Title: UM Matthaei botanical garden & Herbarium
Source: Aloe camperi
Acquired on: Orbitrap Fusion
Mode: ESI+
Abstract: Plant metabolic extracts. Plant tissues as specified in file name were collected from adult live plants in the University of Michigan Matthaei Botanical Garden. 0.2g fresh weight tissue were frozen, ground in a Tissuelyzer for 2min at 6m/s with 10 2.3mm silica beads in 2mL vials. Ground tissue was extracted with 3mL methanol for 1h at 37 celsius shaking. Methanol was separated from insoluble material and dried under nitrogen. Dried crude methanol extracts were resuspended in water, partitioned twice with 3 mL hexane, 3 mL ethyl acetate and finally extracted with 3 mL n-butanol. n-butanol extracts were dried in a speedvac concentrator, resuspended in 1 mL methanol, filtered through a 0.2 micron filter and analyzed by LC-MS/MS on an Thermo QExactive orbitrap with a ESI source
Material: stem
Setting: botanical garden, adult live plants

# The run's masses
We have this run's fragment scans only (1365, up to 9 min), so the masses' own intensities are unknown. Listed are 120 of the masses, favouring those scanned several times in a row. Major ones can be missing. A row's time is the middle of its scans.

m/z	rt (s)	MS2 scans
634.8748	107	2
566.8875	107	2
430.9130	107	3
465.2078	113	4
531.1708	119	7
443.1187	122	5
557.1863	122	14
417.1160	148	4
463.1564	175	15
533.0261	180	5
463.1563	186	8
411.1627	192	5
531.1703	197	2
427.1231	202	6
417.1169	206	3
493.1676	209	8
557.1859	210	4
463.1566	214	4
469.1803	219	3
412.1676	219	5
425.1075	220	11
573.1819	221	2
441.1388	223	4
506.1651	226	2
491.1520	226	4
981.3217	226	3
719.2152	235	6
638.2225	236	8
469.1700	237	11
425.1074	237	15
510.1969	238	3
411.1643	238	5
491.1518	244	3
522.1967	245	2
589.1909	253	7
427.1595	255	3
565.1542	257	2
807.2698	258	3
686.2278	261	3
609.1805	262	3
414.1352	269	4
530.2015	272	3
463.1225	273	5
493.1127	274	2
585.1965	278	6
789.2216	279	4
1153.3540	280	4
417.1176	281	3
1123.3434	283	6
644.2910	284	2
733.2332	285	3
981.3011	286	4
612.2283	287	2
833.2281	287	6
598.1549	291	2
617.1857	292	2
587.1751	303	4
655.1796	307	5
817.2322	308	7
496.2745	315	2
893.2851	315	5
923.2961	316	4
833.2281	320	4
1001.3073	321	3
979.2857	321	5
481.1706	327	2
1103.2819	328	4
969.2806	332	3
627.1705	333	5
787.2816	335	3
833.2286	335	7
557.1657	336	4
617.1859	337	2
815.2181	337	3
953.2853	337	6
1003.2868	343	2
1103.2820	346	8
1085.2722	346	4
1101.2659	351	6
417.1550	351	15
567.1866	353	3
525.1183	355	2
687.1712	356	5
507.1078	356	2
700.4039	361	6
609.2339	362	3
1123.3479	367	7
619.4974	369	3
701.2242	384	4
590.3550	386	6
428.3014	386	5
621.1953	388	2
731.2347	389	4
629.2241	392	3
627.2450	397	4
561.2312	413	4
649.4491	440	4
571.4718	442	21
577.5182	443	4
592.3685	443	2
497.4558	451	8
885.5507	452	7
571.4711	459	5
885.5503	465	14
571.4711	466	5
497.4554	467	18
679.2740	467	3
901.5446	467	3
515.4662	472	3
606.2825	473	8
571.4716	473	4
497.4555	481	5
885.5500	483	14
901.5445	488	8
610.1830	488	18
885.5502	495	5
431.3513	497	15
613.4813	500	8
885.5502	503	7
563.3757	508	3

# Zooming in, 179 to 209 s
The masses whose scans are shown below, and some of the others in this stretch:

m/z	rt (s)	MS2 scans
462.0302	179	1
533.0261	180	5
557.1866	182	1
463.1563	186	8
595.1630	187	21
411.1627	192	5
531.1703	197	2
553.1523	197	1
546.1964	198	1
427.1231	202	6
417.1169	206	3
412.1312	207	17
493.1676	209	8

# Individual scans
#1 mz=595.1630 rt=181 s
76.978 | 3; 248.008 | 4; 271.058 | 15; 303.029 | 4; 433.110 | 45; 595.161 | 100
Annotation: Ion formula C25H32NaO15+; adduct and structure open. Estimated probability 0.96.
Peak formulas, by exact mass:
271.058: C13H12NaO5+
433.110: C19H22NaO10+
595.161: C25H32NaO15+ precursor

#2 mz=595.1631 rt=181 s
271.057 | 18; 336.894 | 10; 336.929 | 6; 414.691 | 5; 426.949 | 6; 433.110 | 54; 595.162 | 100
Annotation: Ion formula C25H32NaO15+; adduct and structure open. Estimated probability 0.95.
Peak formulas, by exact mass:
271.057: C13H12NaO5+
433.110: C19H22NaO10+
595.162: C25H32NaO15+ precursor

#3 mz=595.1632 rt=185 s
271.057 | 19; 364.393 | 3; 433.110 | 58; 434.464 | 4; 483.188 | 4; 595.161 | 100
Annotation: Ion formula C25H32NaO15+; adduct and structure open. Estimated probability 0.95.
Peak formulas, by exact mass:
271.057: C13H12NaO5+
433.110: C19H22NaO10+
483.188: C23H31O11+
595.161: C25H32NaO15+ precursor

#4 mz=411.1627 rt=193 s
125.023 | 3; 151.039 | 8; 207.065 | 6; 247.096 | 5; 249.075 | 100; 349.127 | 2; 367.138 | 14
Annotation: Ion formula probably C18H28NaO9+. Another ion of the same compound would help confirm this.

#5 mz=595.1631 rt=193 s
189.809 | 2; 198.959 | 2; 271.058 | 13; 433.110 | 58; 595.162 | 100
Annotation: Ion formula C25H32NaO15+; adduct and structure open. Estimated probability 0.96.
Candidates for C25H32O15 [M+Na]+, with the chance of each:
COc1cc(-c2c(C)cc(OC3OC(CO)C(O)C(O)C3O)cc2OC2OC(CO)C(O)C(O)C2O)oc(=O)c1, p=0.13
other, p=0.87
Peak formulas, by exact mass:
271.058: C13H12NaO5+
433.110: C19H22NaO10+
595.162: C25H32NaO15+ precursor

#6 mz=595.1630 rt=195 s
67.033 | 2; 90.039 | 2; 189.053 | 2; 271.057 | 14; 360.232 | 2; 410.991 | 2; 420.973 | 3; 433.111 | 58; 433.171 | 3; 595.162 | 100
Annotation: Ion formula probably C25H32NaO15+. Estimated probability 0.86.
Peak formulas, by exact mass:
271.057: C13H12NaO5+
433.111: C19H22NaO10+
595.162: C25H32NaO15+ precursor

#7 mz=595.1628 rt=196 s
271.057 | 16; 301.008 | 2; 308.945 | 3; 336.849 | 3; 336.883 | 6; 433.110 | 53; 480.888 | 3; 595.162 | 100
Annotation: Ion C25H32NaO15+, likely [M+Na]+ of C25H32O15; structure open. Estimated probability 0.79.
Peak formulas, by exact mass:
271.057: C13H12NaO5+
433.110: C19H22NaO10+
595.162: C25H32NaO15+ precursor

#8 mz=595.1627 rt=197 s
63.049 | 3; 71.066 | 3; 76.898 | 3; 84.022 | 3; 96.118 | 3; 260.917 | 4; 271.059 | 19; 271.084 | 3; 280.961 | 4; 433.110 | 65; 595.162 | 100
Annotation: Ion formula probably C25H32NaO15+. Estimated probability 0.85.
Candidates for C25H32O15 [M+Na]+, with the chance of each:
COc1cc(-c2c(C)cc(OC3OC(CO)C(O)C(O)C3O)cc2OC2OC(CO)C(O)C(O)C2O)oc(=O)c1, p=0.20
other, p=0.80
Peak formulas, by exact mass:
271.059: C13H12NaO5+
433.110: C19H22NaO10+
595.162: C25H32NaO15+ precursor

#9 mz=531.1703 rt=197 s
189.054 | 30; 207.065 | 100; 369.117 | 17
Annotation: Ion formula C23H31O14+; adduct and structure open. Estimated probability 0.99.
Peak formulas, by exact mass:
189.054: C11H9O3+
207.065: C11H11O4+
369.117: C17H21O9+

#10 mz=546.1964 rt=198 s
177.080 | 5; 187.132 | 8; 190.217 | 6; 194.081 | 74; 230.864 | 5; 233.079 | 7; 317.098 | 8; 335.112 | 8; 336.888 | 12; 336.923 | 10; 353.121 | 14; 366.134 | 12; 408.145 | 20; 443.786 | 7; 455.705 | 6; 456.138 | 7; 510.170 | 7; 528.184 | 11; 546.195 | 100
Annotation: Ion C27H32NO11+, likely [M+H]+ of C27H31NO11; structure open. A better scan would help confirm this. Estimated probability 0.75.
Peak formulas, by exact mass:
187.132: C10H19O3+
194.081: C10H12NO3+
335.112: C17H19O7+
366.134: C21H20NO5+
408.145: C23H22NO6+
546.195: C27H32NO11+ precursor

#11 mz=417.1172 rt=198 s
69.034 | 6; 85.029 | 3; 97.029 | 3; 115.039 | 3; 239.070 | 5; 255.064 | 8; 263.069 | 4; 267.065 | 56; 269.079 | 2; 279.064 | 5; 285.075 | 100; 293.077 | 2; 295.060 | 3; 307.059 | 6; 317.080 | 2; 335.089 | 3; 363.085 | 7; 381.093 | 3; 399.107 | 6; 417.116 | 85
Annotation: Ion C21H21O9+, likely [M+H]+ of C21H20O9; structure open. Estimated probability 0.80.
Peak formulas, by exact mass:
69.034: C4H5O+
239.070: C15H11O3+
267.065: C16H11O4+
279.064: C17H11O4+
285.075: C16H13O5+
307.059: C18H11O5+
363.085: C21H15O6+ (loss of 3 H2O)
399.107: C21H19O8+ (loss of H2O)
417.116: C21H21O9+ precursor

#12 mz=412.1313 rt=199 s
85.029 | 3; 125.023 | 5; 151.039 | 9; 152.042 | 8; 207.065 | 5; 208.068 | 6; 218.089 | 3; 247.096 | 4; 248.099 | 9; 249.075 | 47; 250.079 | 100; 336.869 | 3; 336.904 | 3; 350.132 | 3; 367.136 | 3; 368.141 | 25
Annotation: Precursor loses CO2 to 368.141, C6H10O5 to 250.079.

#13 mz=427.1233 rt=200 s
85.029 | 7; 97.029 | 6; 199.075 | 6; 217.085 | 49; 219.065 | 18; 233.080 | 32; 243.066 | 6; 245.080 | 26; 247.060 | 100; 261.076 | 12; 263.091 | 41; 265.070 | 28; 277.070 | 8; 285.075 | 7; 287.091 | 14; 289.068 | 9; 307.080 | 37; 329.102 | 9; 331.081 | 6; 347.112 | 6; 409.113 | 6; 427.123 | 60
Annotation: Ion C19H23O11+, likely [M+H]+ of C19H22O11; structure open. Estimated probability 0.98.
Peak formulas, by exact mass:
85.029: C4H5O2+
97.029: C5H5O2+
199.075: C13H11O2+
217.085: C13H13O3+
219.065: C12H11O4+
233.080: C13H13O4+
243.066: C14H11O4+
245.080: C14H13O4+
247.060: C13H11O5+
261.076: C14H13O5+
263.091: C14H15O5+
265.070: C13H13O6+
277.070: C14H13O6+
285.075: C16H13O5+
287.091: C16H15O5+
307.080: C15H15O7+
329.102: C18H17O6+
331.081: C17H15O7+
347.112: C18H19O7+ (loss of CH4O4)
409.113: C19H21O10+ (loss of H2O)
427.123: C19H23O11+ precursor

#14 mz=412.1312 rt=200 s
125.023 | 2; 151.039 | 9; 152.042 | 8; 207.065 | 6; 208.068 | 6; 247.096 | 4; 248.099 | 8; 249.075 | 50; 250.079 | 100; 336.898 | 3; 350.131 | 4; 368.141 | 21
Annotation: Precursor loses CO2 to 368.141, C6H10O5 to 250.079.

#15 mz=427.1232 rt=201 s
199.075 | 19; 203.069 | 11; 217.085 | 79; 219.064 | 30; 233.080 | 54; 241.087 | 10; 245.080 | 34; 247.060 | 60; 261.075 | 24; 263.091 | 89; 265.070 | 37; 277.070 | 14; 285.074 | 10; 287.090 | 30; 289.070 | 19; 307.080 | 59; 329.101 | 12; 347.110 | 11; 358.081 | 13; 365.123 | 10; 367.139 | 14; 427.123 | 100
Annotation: Ion C19H23O11+, likely [M+H]+ of C19H22O11; structure open. Estimated probability 0.99.
Peak formulas, by exact mass:
199.075: C13H11O2+
203.069: C12H11O3+
217.085: C13H13O3+
219.064: C12H11O4+
233.080: C13H13O4+
241.087: C15H13O3+
245.080: C14H13O4+
247.060: C13H11O5+
261.075: C14H13O5+
263.091: C14H15O5+
265.070: C13H13O6+
277.070: C14H13O6+
287.090: C16H15O5+
289.070: C15H13O6+
307.080: C15H15O7+
329.101: C18H17O6+
365.123: C18H21O8+ (loss of CH2O3)
427.123: C19H23O11+ precursor

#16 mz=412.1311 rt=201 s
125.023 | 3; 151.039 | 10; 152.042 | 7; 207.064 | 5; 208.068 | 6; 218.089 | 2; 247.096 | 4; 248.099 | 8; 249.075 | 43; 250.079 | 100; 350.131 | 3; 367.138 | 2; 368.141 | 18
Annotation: Precursor loses CO2 to 368.141, C6H10O5 to 250.079.

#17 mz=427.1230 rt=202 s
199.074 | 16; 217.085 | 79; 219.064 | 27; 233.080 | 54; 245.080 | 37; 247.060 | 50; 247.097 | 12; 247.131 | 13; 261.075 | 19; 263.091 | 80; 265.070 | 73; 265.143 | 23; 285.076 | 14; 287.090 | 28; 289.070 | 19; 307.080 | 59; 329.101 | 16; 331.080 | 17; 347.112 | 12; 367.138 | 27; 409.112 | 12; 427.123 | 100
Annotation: Ion C19H23O11+, likely [M+H]+ of C19H22O11; structure open. Estimated probability 0.98.
Peak formulas, by exact mass:
217.085: C13H13O3+
245.080: C14H13O4+
247.060: C13H11O5+
247.097: C14H15O4+
261.075: C14H13O5+
263.091: C14H15O5+
265.070: C13H13O6+
265.143: C15H21O4+
285.076: C16H13O5+
287.090: C16H15O5+
289.070: C15H13O6+
307.080: C15H15O7+
329.101: C18H17O6+
331.080: C17H15O7+
347.112: C18H19O7+ (loss of CH4O4)
409.112: C19H21O10+ (loss of H2O)
427.123: C19H23O11+ precursor

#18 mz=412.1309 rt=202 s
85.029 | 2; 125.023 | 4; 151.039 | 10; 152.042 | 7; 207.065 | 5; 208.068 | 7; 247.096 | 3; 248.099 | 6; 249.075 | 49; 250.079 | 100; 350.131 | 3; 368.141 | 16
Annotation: Precursor loses CO2 to 368.141, C6H10O5 to 250.079.

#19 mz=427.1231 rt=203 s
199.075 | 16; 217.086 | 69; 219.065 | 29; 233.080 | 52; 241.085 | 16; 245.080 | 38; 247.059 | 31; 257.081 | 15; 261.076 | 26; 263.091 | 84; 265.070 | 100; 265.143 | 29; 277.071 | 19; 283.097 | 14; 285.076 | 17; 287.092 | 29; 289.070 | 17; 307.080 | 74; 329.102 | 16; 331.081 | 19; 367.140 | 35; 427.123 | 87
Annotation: Ion C19H23O11+, likely [M+H]+ of C19H22O11; structure open. Estimated probability 0.98.
Peak formulas, by exact mass:
199.075: C13H11O2+
217.086: C13H13O3+
219.065: C12H11O4+
233.080: C13H13O4+
245.080: C14H13O4+
247.059: C13H11O5+
257.081: C15H13O4+
261.076: C14H13O5+
263.091: C14H15O5+
265.070: C13H13O6+
265.143: C15H21O4+
277.071: C14H13O6+
283.097: C17H15O4+
285.076: C16H13O5+
287.092: C16H15O5+
289.070: C15H13O6+
307.080: C15H15O7+
329.102: C18H17O6+
331.081: C17H15O7+
427.123: C19H23O11+ precursor

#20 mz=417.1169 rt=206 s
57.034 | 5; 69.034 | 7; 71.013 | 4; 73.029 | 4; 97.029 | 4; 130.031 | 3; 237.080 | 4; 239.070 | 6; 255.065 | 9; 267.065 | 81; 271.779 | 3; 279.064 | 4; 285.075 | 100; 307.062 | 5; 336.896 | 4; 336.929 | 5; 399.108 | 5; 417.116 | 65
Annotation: Precursor loses C5H8O4 to 285.075. Candidate ion formulas, none certain: C21H21O9+, score 0.78; C15H22N4O8P+, score 0.17. If right, neutral C21H20O9, [M+H]+. If C21H21O9+: assigned ions: 399.108 C21H19O8+, 307.062 C18H11O5+, 285.075 C16H13O5+, 279.064 C17H11O4+, 267.065 C16H11O4+, 255.065 C15H11O4+, 239.070 C15H11O3+, 69.034 C4H5O+, 57.034 C3H5O+.

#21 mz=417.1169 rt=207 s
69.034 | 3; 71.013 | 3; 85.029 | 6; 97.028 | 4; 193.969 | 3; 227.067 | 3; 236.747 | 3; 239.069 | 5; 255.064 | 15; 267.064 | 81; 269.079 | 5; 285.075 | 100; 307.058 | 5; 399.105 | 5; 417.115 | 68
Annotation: Precursor loses C5H8O4 to 285.075, C6H10O5 to 255.064. Small ions: 85.029 C4H5O2+. Candidate ion formulas, none certain: C19H22NaO9+, score 0.09.

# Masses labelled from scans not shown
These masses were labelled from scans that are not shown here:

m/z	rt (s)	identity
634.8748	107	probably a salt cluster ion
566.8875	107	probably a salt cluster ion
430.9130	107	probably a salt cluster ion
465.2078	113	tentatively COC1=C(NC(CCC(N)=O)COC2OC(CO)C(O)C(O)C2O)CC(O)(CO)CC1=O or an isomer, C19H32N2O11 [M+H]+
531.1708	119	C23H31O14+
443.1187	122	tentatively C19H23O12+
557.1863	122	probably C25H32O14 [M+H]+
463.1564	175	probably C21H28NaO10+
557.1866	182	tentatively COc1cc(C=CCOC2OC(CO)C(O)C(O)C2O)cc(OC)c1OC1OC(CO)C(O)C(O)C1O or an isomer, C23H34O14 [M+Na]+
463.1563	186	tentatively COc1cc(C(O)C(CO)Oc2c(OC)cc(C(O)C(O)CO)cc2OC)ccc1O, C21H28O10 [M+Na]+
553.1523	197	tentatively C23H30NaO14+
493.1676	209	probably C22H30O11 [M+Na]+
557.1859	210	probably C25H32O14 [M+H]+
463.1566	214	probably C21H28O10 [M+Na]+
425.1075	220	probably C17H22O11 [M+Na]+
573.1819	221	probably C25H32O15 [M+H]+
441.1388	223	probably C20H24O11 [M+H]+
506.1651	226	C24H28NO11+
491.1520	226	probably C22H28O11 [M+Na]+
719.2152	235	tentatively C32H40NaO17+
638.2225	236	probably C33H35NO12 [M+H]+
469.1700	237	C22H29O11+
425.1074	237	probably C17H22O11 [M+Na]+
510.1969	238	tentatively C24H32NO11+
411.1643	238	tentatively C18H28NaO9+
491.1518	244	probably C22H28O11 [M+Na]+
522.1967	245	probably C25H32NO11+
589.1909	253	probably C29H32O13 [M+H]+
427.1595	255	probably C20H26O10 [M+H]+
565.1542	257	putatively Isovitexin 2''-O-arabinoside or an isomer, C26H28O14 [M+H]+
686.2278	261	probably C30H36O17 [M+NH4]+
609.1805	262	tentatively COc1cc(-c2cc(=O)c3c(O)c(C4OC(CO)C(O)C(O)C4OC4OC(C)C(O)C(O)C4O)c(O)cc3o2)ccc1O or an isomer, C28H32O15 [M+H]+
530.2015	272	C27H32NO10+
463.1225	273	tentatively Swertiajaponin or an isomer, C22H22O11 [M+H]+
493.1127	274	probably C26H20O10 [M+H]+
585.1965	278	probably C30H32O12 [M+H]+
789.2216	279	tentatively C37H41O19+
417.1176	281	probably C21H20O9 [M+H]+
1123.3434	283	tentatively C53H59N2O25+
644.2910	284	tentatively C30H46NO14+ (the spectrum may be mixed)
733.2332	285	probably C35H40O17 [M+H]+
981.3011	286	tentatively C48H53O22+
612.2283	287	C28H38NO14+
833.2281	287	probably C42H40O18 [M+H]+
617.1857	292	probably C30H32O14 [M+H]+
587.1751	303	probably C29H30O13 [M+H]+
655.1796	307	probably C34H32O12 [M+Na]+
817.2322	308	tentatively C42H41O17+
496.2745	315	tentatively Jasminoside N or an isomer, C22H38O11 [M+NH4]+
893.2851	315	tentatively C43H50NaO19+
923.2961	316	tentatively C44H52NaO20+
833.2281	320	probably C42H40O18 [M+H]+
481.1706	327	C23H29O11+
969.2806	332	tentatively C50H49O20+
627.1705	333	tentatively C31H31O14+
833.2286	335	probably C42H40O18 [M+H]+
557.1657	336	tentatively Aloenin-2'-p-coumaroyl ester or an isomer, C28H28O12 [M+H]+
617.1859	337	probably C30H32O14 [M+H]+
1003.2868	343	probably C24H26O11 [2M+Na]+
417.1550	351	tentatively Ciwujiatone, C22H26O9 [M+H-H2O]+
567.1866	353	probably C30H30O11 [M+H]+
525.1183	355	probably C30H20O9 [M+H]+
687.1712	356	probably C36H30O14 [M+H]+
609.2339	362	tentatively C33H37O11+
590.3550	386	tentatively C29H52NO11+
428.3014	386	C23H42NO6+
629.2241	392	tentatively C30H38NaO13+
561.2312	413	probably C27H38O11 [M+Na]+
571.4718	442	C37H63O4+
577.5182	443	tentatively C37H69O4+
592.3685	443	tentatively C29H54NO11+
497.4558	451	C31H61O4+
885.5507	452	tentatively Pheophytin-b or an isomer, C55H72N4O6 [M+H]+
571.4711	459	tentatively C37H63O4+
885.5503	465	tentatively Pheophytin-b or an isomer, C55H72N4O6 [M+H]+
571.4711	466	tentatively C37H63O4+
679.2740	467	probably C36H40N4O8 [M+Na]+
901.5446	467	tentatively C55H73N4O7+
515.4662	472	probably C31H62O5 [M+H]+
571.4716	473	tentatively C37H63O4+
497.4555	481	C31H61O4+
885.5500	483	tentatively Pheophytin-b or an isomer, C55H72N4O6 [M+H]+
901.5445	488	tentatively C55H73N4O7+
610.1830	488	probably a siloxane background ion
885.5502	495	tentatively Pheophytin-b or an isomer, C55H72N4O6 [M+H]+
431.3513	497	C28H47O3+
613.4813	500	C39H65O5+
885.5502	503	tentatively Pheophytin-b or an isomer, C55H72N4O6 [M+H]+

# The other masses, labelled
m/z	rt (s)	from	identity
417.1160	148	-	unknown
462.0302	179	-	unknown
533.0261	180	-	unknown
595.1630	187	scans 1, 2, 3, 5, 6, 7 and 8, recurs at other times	probably C25H32O15 [M+Na]+ (perhaps background, or a peak's tail)
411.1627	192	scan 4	tentatively C18H28NaO9+
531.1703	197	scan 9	C23H31O14+
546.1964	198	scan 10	probably C27H31NO11 [M+H]+
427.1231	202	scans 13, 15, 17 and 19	probably C19H22O11 [M+H]+
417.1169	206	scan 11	probably C21H20O9 [M+H]+
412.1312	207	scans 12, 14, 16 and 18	unknown
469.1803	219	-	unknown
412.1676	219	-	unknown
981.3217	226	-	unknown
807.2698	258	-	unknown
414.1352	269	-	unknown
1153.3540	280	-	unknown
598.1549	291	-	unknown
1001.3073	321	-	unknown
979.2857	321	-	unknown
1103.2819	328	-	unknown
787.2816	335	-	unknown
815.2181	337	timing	probably [M+H-H2O]+ of the molecule that gives 833.2286 (C42H40O18)
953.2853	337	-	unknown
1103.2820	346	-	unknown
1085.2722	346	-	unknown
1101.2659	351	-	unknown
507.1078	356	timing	probably [M+H-H2O]+ of the molecule that gives 525.1183 (C30H20O9)
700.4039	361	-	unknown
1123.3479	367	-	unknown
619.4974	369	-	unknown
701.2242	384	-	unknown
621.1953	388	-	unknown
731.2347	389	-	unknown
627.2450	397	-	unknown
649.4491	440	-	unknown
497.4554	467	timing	probably [M+H-H2O]+ of the molecule that gives 515.4662 (C31H62O5)
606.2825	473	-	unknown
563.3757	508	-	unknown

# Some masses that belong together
- At 335 s, 2 masses probably come from one molecule, C42H40O18: 833.2286 [M+H]+ and 815.2181 [M+H-H2O]+.
- At 355 s, 2 masses probably come from one molecule, C30H20O9: 525.1183 [M+H]+ and 507.1078 [M+H-H2O]+.
- At 472 s, 2 masses probably come from one molecule, C31H62O5: 515.4662 [M+H]+ and 497.4554 [M+H-H2O]+.